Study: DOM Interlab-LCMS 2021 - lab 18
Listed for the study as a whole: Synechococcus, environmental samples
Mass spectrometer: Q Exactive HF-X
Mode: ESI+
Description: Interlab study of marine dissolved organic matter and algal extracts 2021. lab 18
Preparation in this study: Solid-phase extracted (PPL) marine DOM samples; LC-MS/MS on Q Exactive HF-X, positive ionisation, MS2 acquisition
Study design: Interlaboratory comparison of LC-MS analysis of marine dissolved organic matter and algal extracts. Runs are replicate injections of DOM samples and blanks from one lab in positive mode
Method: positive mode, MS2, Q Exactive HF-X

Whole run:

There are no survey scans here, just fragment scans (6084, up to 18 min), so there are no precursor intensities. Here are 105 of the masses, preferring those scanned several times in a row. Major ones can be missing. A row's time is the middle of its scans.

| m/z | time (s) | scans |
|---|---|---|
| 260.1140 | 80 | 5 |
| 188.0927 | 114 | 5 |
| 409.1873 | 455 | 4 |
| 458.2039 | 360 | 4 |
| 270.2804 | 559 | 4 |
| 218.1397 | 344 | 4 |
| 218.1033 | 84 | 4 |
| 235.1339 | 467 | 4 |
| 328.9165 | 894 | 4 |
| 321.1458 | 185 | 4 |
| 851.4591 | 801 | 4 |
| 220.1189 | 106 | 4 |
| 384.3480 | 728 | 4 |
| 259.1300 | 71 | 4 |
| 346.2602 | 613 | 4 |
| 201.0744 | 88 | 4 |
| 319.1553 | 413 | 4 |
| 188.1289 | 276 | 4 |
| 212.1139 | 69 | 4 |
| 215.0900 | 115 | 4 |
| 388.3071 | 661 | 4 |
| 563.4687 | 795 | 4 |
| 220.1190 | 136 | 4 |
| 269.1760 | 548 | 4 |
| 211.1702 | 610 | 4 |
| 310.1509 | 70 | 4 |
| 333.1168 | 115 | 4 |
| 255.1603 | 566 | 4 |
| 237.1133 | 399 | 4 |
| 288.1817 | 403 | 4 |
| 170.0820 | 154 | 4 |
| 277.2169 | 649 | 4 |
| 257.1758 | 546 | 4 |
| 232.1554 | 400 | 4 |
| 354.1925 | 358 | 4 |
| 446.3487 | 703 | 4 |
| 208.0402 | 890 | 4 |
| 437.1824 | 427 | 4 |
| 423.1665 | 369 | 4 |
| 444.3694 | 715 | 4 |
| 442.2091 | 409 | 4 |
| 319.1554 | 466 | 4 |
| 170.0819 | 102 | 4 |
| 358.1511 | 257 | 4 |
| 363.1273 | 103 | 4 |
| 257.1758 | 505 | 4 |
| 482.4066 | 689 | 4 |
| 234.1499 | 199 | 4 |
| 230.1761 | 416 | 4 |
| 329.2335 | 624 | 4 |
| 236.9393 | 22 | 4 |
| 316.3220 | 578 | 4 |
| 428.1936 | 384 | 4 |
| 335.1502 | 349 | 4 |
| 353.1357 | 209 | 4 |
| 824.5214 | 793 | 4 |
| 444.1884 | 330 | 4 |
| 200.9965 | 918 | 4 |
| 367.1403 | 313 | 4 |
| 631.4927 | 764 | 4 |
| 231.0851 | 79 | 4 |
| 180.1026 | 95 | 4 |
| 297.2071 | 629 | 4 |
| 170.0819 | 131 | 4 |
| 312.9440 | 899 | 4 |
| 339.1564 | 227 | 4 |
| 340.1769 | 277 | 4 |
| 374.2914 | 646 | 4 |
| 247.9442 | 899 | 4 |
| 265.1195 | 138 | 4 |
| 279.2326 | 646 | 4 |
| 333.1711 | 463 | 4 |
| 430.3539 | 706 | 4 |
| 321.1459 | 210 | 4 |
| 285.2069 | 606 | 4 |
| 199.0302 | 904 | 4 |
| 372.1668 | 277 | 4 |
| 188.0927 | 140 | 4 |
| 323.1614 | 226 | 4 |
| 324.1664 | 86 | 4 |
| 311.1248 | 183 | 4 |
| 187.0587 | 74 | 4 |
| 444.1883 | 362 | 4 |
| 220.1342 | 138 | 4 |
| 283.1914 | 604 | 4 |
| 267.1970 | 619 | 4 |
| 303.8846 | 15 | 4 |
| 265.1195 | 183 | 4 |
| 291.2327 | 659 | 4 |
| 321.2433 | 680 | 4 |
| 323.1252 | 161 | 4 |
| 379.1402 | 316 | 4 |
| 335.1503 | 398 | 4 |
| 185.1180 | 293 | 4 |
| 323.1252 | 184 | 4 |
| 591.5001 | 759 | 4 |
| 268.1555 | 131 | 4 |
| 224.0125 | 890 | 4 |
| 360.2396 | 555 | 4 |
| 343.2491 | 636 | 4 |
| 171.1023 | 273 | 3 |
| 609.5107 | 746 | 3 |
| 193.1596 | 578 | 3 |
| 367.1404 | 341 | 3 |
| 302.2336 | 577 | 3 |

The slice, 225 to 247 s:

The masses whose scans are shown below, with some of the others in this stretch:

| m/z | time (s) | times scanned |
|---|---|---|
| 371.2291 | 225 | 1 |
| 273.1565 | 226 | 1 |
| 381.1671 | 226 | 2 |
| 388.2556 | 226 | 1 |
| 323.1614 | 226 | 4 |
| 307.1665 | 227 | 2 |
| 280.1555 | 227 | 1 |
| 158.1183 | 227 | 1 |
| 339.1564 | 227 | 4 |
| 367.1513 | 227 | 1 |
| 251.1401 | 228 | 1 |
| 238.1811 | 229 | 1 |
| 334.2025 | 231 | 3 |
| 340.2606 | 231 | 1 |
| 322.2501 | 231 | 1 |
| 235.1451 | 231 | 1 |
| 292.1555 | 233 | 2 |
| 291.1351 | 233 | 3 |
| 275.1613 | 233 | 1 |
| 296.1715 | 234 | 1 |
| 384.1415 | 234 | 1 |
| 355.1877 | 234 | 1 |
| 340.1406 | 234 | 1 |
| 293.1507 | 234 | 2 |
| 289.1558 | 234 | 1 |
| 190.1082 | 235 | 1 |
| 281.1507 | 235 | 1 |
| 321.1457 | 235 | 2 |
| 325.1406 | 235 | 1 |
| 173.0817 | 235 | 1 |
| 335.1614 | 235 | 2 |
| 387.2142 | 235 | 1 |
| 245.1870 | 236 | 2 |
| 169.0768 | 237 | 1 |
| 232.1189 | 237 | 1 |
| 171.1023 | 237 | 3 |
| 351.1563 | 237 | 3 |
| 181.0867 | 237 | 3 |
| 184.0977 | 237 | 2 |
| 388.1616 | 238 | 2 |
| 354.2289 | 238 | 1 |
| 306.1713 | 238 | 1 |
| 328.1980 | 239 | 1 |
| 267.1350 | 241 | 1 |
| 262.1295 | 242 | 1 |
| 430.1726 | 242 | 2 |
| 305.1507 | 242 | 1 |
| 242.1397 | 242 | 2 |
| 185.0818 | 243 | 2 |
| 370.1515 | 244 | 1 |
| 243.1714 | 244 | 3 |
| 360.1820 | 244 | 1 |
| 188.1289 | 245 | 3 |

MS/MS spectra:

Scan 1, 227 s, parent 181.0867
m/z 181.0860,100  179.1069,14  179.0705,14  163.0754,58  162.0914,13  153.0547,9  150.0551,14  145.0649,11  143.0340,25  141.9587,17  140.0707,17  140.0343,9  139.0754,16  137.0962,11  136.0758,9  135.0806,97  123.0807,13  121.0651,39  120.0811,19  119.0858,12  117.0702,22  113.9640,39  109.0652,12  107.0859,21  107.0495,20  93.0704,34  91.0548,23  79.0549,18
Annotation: Mass differences fit H2O to 163.0754, CH2O2 to 135.0806, C2H4O2 to 121.0651, CH2O2 + H2O to 117.0702. Small ions: 120.0811 C8H10N+, 119.0858 C9H11+, 117.0702 C9H9+, 109.0652 C7H9O+, 107.0859 C8H11+, 107.0495 C7H7O+, 93.0704 C7H9+, 91.0548 C7H7+, 79.0549 C6H7+. Commonly read as 120.0811 (phenylalanine immonium), 91.0548 (benzyl or tropylium), though other structures fit.

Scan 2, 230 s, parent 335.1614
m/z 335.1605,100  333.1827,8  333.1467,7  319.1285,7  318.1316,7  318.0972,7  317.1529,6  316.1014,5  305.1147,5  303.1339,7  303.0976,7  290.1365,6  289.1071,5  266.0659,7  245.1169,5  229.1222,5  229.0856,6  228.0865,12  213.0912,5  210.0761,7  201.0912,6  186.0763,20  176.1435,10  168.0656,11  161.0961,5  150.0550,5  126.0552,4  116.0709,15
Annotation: Ion formula probably C17H23N2O5+. (p = 0.51).
Assigned peaks:
  m/z 116.0709 C5H10NO2+
  m/z 126.0552 C6H8NO2+
  m/z 150.0550 C8H8NO2+
  m/z 161.0961 C11H13O+
  m/z 168.0656 C8H10NO3+
  m/z 176.1435 C12H18N+
  m/z 186.0763 C8H12NO4+
  m/z 201.0912 C13H13O2+
  m/z 210.0761 C10H12NO4+
  m/z 213.0912 C14H13O2+
  m/z 228.0865 C10H14NO5+
  m/z 229.0856 C14H13O3+
  m/z 229.1222 C15H17O2+
  m/z 245.1169 C15H17O3+
  m/z 289.1071 C16H17O5+
  m/z 303.1339 C16H19N2O4+
  m/z 305.1147 C15H17N2O5+
  m/z 319.1285 C16H19N2O5+
  m/z 335.1605 C17H23N2O5+ precursor

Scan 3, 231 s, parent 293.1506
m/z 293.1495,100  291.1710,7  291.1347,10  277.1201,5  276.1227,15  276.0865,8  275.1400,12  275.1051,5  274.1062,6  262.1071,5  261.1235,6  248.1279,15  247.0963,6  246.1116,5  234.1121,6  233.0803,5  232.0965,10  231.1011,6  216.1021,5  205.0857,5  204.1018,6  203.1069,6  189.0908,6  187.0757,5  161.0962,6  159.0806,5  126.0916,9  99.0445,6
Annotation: Likely formula C15H20N2O4 ([M+H]+, ion C15H21N2O4+). (p = 0.78).
Assigned peaks:
  m/z 99.0445 C5H7O2+
  m/z 126.0916 C7H12NO+
  m/z 159.0806 C11H11O+
  m/z 161.0962 C11H13O+
  m/z 187.0757 C12H11O2+
  m/z 189.0908 C12H13O2+
  m/z 203.1069 C13H15O2+
  m/z 204.1018 C12H14NO2+
  m/z 205.0857 C12H13O3+
  m/z 216.1021 C13H14NO2+
  m/z 231.1011 C14H15O3+
  m/z 232.0965 C13H14NO3+
  m/z 234.1121 C13H16NO3+
  m/z 247.0963 C14H15O4+
  m/z 248.1279 C14H18NO3+
  m/z 261.1235 C14H17N2O3+
  m/z 262.1071 C14H16NO4+
  m/z 275.1400 C15H19N2O3+
  m/z 276.1227 C15H18NO4+
  m/z 277.1201 C14H17N2O4+
  m/z 293.1495 C15H21N2O4+ precursor

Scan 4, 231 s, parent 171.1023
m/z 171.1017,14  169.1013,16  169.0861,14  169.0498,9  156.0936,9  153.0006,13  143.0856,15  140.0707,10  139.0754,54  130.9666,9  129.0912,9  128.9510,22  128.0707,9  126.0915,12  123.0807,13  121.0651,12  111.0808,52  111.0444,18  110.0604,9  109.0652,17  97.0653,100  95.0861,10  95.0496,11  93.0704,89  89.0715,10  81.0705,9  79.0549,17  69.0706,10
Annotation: Ion formula C9H15O3+; adduct and structure open. (p = 0.99).
Assigned peaks:
  m/z 69.0706 C5H9+
  m/z 79.0549 C6H7+
  m/z 81.0705 C6H9+
  m/z 93.0704 C7H9+
  m/z 95.0496 C6H7O+
  m/z 95.0861 C7H11+
  m/z 97.0653 C6H9O+
  m/z 109.0652 C7H9O+
  m/z 111.0444 C6H7O2+
  m/z 111.0808 C7H11O+
  m/z 121.0651 C8H9O+
  m/z 123.0807 C8H11O+
  m/z 129.0912 C7H13O2+
  m/z 139.0754 C8H11O2+
  m/z 171.1017 C9H15O3+ precursor

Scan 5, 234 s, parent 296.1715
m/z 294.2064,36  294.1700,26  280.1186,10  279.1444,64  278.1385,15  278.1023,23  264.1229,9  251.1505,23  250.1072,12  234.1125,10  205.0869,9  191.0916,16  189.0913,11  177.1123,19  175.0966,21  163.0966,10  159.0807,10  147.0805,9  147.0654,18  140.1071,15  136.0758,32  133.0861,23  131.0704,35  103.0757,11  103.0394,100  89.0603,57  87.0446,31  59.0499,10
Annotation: Ion formula C12H26NO7+; adduct and structure open. (p = 0.91).
Assigned peaks:
  m/z 59.0499 C3H7O+
  m/z 87.0446 C4H7O2+
  m/z 89.0603 C4H9O2+
  m/z 103.0394 C4H7O3+
  m/z 103.0757 C5H11O2+
  m/z 131.0704 C6H11O3+
  m/z 133.0861 C6H13O3+
  m/z 147.0654 C6H11O4+
  m/z 147.0805 C10H11O+
  m/z 159.0807 C11H11O+
  m/z 163.0966 C7H15O4+
  m/z 175.0966 C8H15O4+
  m/z 177.1123 C8H17O4+
  m/z 191.0916 C8H15O5+
  m/z 251.1505 C11H23O6+
  m/z 279.1444 C12H23O7+

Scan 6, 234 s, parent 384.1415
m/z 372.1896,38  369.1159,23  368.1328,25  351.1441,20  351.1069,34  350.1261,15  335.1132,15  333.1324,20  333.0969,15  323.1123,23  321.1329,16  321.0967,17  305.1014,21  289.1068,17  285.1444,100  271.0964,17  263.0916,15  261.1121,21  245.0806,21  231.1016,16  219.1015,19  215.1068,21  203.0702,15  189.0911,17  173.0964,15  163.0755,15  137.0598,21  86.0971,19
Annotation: Small ions: 86.0971 C5H12N+. Commonly read as 86.0971 (leucine or isoleucine immonium), though other structures fit.

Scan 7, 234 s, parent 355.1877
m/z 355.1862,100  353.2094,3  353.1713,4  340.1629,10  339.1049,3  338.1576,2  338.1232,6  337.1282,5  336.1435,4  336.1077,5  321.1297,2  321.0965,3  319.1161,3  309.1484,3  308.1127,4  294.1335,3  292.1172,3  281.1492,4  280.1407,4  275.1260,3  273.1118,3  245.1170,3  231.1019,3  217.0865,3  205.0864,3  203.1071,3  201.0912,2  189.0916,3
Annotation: Probably not a sample metabolite as such: calcium adduct ion, CaC17H33NO2S+. (p = 0.52)

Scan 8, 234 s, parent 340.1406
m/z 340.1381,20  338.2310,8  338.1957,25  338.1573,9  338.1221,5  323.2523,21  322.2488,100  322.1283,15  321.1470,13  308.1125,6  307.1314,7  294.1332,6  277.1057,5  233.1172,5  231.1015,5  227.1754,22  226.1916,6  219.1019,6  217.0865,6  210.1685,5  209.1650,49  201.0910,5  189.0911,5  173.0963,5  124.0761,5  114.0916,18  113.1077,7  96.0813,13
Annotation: Ion formula probably C16H22NO7+. This scan alone may not settle the call.

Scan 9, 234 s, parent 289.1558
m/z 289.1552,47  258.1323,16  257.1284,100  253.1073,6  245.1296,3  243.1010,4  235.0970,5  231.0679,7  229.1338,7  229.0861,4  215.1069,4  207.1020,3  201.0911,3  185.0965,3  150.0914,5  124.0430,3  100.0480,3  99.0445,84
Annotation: Likely formula C16H20N2O3 ([M+H]+, ion C16H21N2O3+). (p = 0.82).
Assigned peaks:
  m/z 99.0445 C5H7O2+
  m/z 150.0914 C9H12NO+
  m/z 229.1338 C14H17N2O+
  m/z 257.1284 C15H17N2O2+
  m/z 289.1552 C16H21N2O3+ precursor

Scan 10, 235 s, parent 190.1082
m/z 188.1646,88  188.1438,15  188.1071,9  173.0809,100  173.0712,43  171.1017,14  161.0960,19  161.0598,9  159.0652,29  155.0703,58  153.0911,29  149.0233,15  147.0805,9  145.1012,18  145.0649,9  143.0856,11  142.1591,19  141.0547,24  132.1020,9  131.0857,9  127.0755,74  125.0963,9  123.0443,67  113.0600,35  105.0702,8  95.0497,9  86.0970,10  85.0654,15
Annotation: Ion formula C8H16NO4+; adduct and structure open. (p = 0.99).
Assigned peaks:
  m/z 85.0654 C5H9O+
  m/z 86.0970 C5H12N+
  m/z 95.0497 C6H7O+
  m/z 113.0600 C6H9O2+
  m/z 123.0443 C7H7O2+
  m/z 127.0755 C7H11O2+
  m/z 132.1020 C6H14NO2+
  m/z 141.0547 C7H9O3+
  m/z 155.0703 C8H11O3+
  m/z 159.0652 C7H11O4+
  m/z 173.0809 C8H13O4+

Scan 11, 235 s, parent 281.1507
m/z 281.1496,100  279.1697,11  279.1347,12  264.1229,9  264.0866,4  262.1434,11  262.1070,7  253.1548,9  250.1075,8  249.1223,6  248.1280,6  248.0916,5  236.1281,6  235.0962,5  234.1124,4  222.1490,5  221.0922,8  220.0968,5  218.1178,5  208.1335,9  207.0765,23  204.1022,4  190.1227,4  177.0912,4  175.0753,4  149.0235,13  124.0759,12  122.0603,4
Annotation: Ion formula C14H21N2O4+; adduct and structure open. (p = 0.95).
Assigned peaks:
  m/z 122.0603 C7H8NO+
  m/z 124.0759 C7H10NO+
  m/z 149.0235 C8H5O3+
  m/z 175.0753 C11H11O2+
  m/z 177.0912 C11H13O2+
  m/z 190.1227 C12H16NO+
  m/z 204.1022 C12H14NO2+
  m/z 207.0765 C10H11N2O3+
  m/z 208.1335 C12H18NO2+
  m/z 218.1178 C13H16NO2+
  m/z 220.0968 C12H14NO3+
  m/z 221.0922 C11H13N2O3+
  m/z 222.1490 C13H20NO2+
  m/z 234.1124 C13H16NO3+
  m/z 235.0962 C13H15O4+
  m/z 236.1281 C13H18NO3+
  m/z 250.1075 C13H16NO4+
  m/z 253.1548 C13H21N2O3+
  m/z 264.1229 C14H18NO4+
  m/z 281.1496 C14H21N2O4+ precursor

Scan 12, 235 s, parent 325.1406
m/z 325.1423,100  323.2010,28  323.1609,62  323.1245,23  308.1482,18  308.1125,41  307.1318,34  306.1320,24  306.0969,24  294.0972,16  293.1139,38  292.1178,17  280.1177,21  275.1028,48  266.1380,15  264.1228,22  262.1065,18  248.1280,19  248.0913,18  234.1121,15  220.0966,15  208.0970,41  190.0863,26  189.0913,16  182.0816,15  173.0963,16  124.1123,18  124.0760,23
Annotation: Ion formula probably C15H21N2O6+. (p = 0.57).
Chance of each structure for C15H17NO6 [M+NH4]+:
  CCC1(O)C(=O)OCc2c1cc1n(c2=O)CCC12OCCO2, p=0.13
  not listed, p=0.87
Assigned peaks:
  m/z 124.0760 C7H10NO+
  m/z 124.1123 C8H14N+
  m/z 173.0963 C12H13O+
  m/z 182.0816 C9H12NO3+
  m/z 189.0913 C12H13O2+
  m/z 190.0863 C11H12NO2+
  m/z 208.0970 C11H14NO3+
  m/z 220.0966 C12H14NO3+
  m/z 234.1121 C13H16NO3+
  m/z 248.0913 C13H14NO4+
  m/z 248.1280 C14H18NO3+
  m/z 264.1228 C14H18NO4+
  m/z 275.1028 C14H15N2O4+
  m/z 280.1177 C14H18NO5+
  m/z 293.1139 C14H17N2O5+
  m/z 294.0972 C14H16NO6+
  m/z 308.1125 C15H18NO6+
  m/z 325.1423 C15H21N2O6+ precursor

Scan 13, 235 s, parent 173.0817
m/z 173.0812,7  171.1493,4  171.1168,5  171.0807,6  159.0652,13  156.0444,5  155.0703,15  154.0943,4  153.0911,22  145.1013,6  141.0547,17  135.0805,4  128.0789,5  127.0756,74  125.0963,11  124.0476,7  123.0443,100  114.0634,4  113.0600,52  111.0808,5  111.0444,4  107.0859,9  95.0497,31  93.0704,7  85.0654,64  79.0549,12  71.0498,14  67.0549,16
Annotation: Ion formula C8H13O4+; adduct and structure open. (p = 1.00).
Assigned peaks:
  m/z 67.0549 C5H7+
  m/z 71.0498 C4H7O+
  m/z 79.0549 C6H7+
  m/z 85.0654 C5H9O+
  m/z 93.0704 C7H9+
  m/z 95.0497 C6H7O+
  m/z 111.0444 C6H7O2+
  m/z 111.0808 C7H11O+
  m/z 113.0600 C6H9O2+
  m/z 123.0443 C7H7O2+
  m/z 127.0756 C7H11O2+
  m/z 141.0547 C7H9O3+
  m/z 155.0703 C8H11O3+
  m/z 159.0652 C7H11O4+
  m/z 173.0812 C8H13O4+ precursor

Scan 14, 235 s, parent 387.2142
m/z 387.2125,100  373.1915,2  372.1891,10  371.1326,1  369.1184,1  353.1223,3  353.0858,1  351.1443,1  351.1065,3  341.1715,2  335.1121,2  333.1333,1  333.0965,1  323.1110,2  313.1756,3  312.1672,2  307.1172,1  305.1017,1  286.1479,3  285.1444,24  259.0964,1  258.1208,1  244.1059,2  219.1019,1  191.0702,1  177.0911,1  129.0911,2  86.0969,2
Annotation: Small ions: 86.0969 C5H12N+. Tentative formulas, best first: C18H31N2O7+ 0.10.

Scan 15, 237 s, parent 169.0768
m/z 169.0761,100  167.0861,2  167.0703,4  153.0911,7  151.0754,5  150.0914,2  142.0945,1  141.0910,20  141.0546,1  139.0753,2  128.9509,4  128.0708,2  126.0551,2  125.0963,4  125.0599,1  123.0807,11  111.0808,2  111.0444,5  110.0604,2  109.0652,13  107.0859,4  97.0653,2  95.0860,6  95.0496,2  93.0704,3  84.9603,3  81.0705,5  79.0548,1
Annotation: Small ions: 107.0859 C8H11+, 95.0860 C7H11+, 93.0704 C7H9+, 81.0705 C6H9+, 79.0548 C6H7+.

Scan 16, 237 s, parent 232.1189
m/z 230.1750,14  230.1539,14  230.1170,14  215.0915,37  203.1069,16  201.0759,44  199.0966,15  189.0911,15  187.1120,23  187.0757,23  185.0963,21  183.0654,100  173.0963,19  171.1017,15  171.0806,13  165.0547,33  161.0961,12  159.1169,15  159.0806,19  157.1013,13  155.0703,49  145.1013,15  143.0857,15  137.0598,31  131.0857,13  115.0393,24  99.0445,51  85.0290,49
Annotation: Likely formula C10H14O5 ([M+NH4]+, ion C10H18NO5+). (p = 0.99).
Assigned peaks:
  m/z 85.0290 C4H5O2+
  m/z 99.0445 C5H7O2+
  m/z 115.0393 C5H7O3+
  m/z 137.0598 C8H9O2+
  m/z 155.0703 C8H11O3+
  m/z 165.0547 C9H9O3+
  m/z 171.1017 C9H15O3+
  m/z 183.0654 C9H11O4+
  m/z 201.0759 C9H13O5+
  m/z 215.0915 C10H15O5+

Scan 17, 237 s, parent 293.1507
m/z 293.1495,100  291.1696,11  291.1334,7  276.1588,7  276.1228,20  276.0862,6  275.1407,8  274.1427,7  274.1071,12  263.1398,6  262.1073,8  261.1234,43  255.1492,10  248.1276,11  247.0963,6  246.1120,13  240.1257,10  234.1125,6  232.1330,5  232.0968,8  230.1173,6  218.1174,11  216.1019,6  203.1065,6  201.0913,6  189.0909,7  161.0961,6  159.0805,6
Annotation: Ion formula C15H21N2O4+; adduct and structure open. (p = 0.99).
Assigned peaks:
  m/z 159.0805 C11H11O+
  m/z 161.0961 C11H13O+
  m/z 189.0909 C12H13O2+
  m/z 201.0913 C13H13O2+
  m/z 203.1065 C13H15O2+
  m/z 216.1019 C13H14NO2+
  m/z 218.1174 C13H16NO2+
  m/z 230.1173 C14H16NO2+
  m/z 232.0968 C13H14NO3+
  m/z 232.1330 C14H18NO2+
  m/z 234.1125 C13H16NO3+
  m/z 240.1257 C15H16N2O+•
  m/z 246.1120 C14H16NO3+
  m/z 247.0963 C14H15O4+
  m/z 261.1234 C14H17N2O3+
  m/z 262.1073 C14H16NO4+
  m/z 263.1398 C14H19N2O3+
  m/z 275.1407 C15H19N2O3+
  m/z 276.1228 C15H18NO4+
  m/z 293.1495 C15H21N2O4+ precursor

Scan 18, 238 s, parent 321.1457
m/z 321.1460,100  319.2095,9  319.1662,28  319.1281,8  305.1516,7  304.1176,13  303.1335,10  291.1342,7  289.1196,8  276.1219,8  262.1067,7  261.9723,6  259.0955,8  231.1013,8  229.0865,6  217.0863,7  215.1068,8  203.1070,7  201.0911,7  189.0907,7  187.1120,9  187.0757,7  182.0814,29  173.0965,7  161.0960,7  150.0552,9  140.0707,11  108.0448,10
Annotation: Ion formula C16H21N2O5+; adduct and structure open. (p = 0.98).
Assigned peaks:
  m/z 108.0448 C6H6NO+
  m/z 140.0707 C7H10NO2+
  m/z 150.0552 C8H8NO2+
  m/z 161.0960 C11H13O+
  m/z 173.0965 C12H13O+
  m/z 182.0814 C9H12NO3+
  m/z 187.0757 C12H11O2+
  m/z 187.1120 C13H15O+
  m/z 189.0907 C12H13O2+
  m/z 201.0911 C13H13O2+
  m/z 203.1070 C13H15O2+
  m/z 215.1068 C14H15O2+
  m/z 217.0863 C13H13O3+
  m/z 229.0865 C14H13O3+
  m/z 231.1013 C14H15O3+
  m/z 289.1196 C15H17N2O4+
  m/z 291.1342 C15H19N2O4+
  m/z 303.1335 C16H19N2O4+
  m/z 304.1176 C16H18NO5+
  m/z 321.1460 C16H21N2O5+ precursor

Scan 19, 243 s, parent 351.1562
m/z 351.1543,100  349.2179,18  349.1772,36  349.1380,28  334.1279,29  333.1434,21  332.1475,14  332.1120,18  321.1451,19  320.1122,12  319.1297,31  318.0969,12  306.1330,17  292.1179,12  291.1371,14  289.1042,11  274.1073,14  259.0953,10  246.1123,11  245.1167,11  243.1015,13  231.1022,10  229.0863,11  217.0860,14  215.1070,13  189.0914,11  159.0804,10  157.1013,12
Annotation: Ion formula probably C17H23N2O6+. (p = 0.75).
Assigned peaks:
  m/z 157.1013 C12H13+
  m/z 159.0804 C11H11O+
  m/z 189.0914 C12H13O2+
  m/z 215.1070 C14H15O2+
  m/z 217.0860 C13H13O3+
  m/z 229.0863 C14H13O3+
  m/z 231.1022 C14H15O3+
  m/z 243.1015 C15H15O3+
  m/z 245.1167 C15H17O3+
  m/z 246.1123 C14H16NO3+
  m/z 274.1073 C15H16NO4+
  m/z 292.1179 C15H18NO5+
  m/z 306.1330 C16H20NO5+
  m/z 319.1297 C16H19N2O5+
  m/z 320.1122 C16H18NO6+
  m/z 321.1451 C16H21N2O5+
  m/z 334.1279 C17H20NO6+
  m/z 351.1543 C17H23N2O6+ precursor

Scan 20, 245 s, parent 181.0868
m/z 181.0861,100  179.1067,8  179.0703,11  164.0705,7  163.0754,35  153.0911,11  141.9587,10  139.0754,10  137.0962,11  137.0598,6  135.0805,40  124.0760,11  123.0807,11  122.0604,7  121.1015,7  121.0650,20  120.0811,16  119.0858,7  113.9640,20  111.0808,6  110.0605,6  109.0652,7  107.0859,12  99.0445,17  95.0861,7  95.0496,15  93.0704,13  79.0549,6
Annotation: Level 4: C10H13O3+.
Assigned peaks:
  m/z 79.0549 C6H7+
  m/z 93.0704 C7H9+
  m/z 95.0496 C6H7O+
  m/z 95.0861 C7H11+
  m/z 99.0445 C5H7O2+
  m/z 107.0859 C8H11+
  m/z 109.0652 C7H9O+
  m/z 111.0808 C7H11O+
  m/z 119.0858 C9H11+
  m/z 121.0650 C8H9O+
  m/z 123.0807 C8H11O+
  m/z 135.0805 C9H11O+
  m/z 137.0598 C8H9O2+
  m/z 137.0962 C9H13O+
  m/z 139.0754 C8H11O2+
  m/z 153.0911 C9H13O2+
  m/z 163.0754 C10H11O2+
  m/z 181.0861 C10H13O3+ precursor

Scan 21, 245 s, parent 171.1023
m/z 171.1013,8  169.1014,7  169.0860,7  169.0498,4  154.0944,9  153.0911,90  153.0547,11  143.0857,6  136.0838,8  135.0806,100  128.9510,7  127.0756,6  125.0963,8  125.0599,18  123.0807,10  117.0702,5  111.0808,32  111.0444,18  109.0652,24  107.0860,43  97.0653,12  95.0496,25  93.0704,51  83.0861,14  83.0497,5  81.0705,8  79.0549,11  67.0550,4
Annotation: Ion formula C9H15O3+; adduct and structure open. (p = 1.00).
Assigned peaks:
  m/z 79.0549 C6H7+
  m/z 81.0705 C6H9+
  m/z 83.0497 C5H7O+
  m/z 83.0861 C6H11+
  m/z 93.0704 C7H9+
  m/z 95.0496 C6H7O+
  m/z 97.0653 C6H9O+
  m/z 107.0860 C8H11+
  m/z 109.0652 C7H9O+
  m/z 111.0444 C6H7O2+
  m/z 111.0808 C7H11O+
  m/z 117.0702 C9H9+
  m/z 123.0807 C8H11O+
  m/z 125.0599 C7H9O2+
  m/z 125.0963 C8H13O+
  m/z 127.0756 C7H11O2+
  m/z 135.0806 C9H11O+
  m/z 153.0911 C9H13O2+
  m/z 171.1013 C9H15O3+ precursor

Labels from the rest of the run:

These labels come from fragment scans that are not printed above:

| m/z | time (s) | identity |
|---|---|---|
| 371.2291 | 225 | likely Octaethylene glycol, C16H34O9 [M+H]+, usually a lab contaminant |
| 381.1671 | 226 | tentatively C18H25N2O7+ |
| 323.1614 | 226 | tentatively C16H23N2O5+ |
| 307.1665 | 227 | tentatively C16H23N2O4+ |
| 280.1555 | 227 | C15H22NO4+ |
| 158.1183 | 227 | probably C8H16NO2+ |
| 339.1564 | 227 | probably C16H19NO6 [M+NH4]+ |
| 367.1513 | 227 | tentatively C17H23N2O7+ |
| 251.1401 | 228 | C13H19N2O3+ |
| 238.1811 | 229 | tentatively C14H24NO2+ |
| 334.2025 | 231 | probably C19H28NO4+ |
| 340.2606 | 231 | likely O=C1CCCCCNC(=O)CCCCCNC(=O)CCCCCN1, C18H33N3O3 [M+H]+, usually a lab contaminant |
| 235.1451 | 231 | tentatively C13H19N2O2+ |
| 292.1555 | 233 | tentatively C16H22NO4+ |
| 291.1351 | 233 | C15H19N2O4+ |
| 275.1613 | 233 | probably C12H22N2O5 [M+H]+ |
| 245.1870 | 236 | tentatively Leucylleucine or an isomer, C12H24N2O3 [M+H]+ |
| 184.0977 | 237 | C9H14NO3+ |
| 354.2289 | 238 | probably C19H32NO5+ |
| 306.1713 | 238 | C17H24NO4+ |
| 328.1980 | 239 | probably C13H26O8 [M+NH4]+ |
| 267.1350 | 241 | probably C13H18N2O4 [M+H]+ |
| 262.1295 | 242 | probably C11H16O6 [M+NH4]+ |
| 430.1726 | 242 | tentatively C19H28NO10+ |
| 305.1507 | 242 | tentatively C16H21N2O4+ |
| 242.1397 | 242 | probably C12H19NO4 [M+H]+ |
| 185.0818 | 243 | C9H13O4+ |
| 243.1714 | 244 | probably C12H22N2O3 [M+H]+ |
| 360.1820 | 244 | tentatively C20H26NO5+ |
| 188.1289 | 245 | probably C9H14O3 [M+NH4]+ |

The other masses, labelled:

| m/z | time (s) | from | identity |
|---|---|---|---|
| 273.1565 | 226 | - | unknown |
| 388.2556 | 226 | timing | probably [M+NH4]+ of the molecule that gives 371.2291 (likely Octaethylene glycol), usually a lab contaminant |
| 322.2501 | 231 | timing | probably [M+H-H2O]+ of the molecule that gives 340.2606 (likely O=C1CCCCCNC(=O)CCCCCNC(=O)CCCCCN1), usually a lab contaminant |
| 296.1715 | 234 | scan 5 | C12H26NO7+ |
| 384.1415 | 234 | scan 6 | unknown |
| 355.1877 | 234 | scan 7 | probably a calcium adduct ion |
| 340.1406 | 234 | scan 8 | tentatively C16H22NO7+ |
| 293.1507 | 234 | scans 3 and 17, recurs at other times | probably C15H20N2O4 [M+H]+ (perhaps background, or a peak's tail) |
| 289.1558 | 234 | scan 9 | probably C16H20N2O3 [M+H]+ |
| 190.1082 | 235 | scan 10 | C8H16NO4+ |
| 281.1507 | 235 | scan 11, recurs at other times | C14H21N2O4+ (perhaps background, or a peak's tail) |
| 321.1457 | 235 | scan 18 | C16H21N2O5+ |
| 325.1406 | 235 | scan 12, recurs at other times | tentatively C15H21N2O6+ (perhaps background, or a peak's tail) |
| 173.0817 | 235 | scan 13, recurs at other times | C8H13O4+ (perhaps background, or a peak's tail) |
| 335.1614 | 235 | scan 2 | tentatively C17H23N2O5+ |
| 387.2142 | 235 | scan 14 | unknown |
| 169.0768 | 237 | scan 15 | unknown |
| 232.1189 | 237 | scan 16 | probably C10H14O5 [M+NH4]+ |
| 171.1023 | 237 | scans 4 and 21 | C9H15O3+ |
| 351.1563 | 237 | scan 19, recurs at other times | tentatively C17H23N2O6+ (perhaps background, or a peak's tail) |
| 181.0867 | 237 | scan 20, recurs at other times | C10H13O3+ (perhaps background, or a peak's tail) |
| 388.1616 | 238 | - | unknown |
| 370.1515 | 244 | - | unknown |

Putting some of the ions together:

- At 225 s, 2 masses probably come from one molecule, likely Octaethylene glycol (C16H34O9), usually a lab contaminant: 371.2291 [M+H]+ and 388.2556 [M+NH4]+.
- At 231 s, 2 masses probably come from one molecule, likely O=C1CCCCCNC(=O)CCCCCNC(=O)CCCCCN1 (C18H33N3O3), usually a lab contaminant: 340.2606 [M+H]+ and 322.2501 [M+H-H2O]+.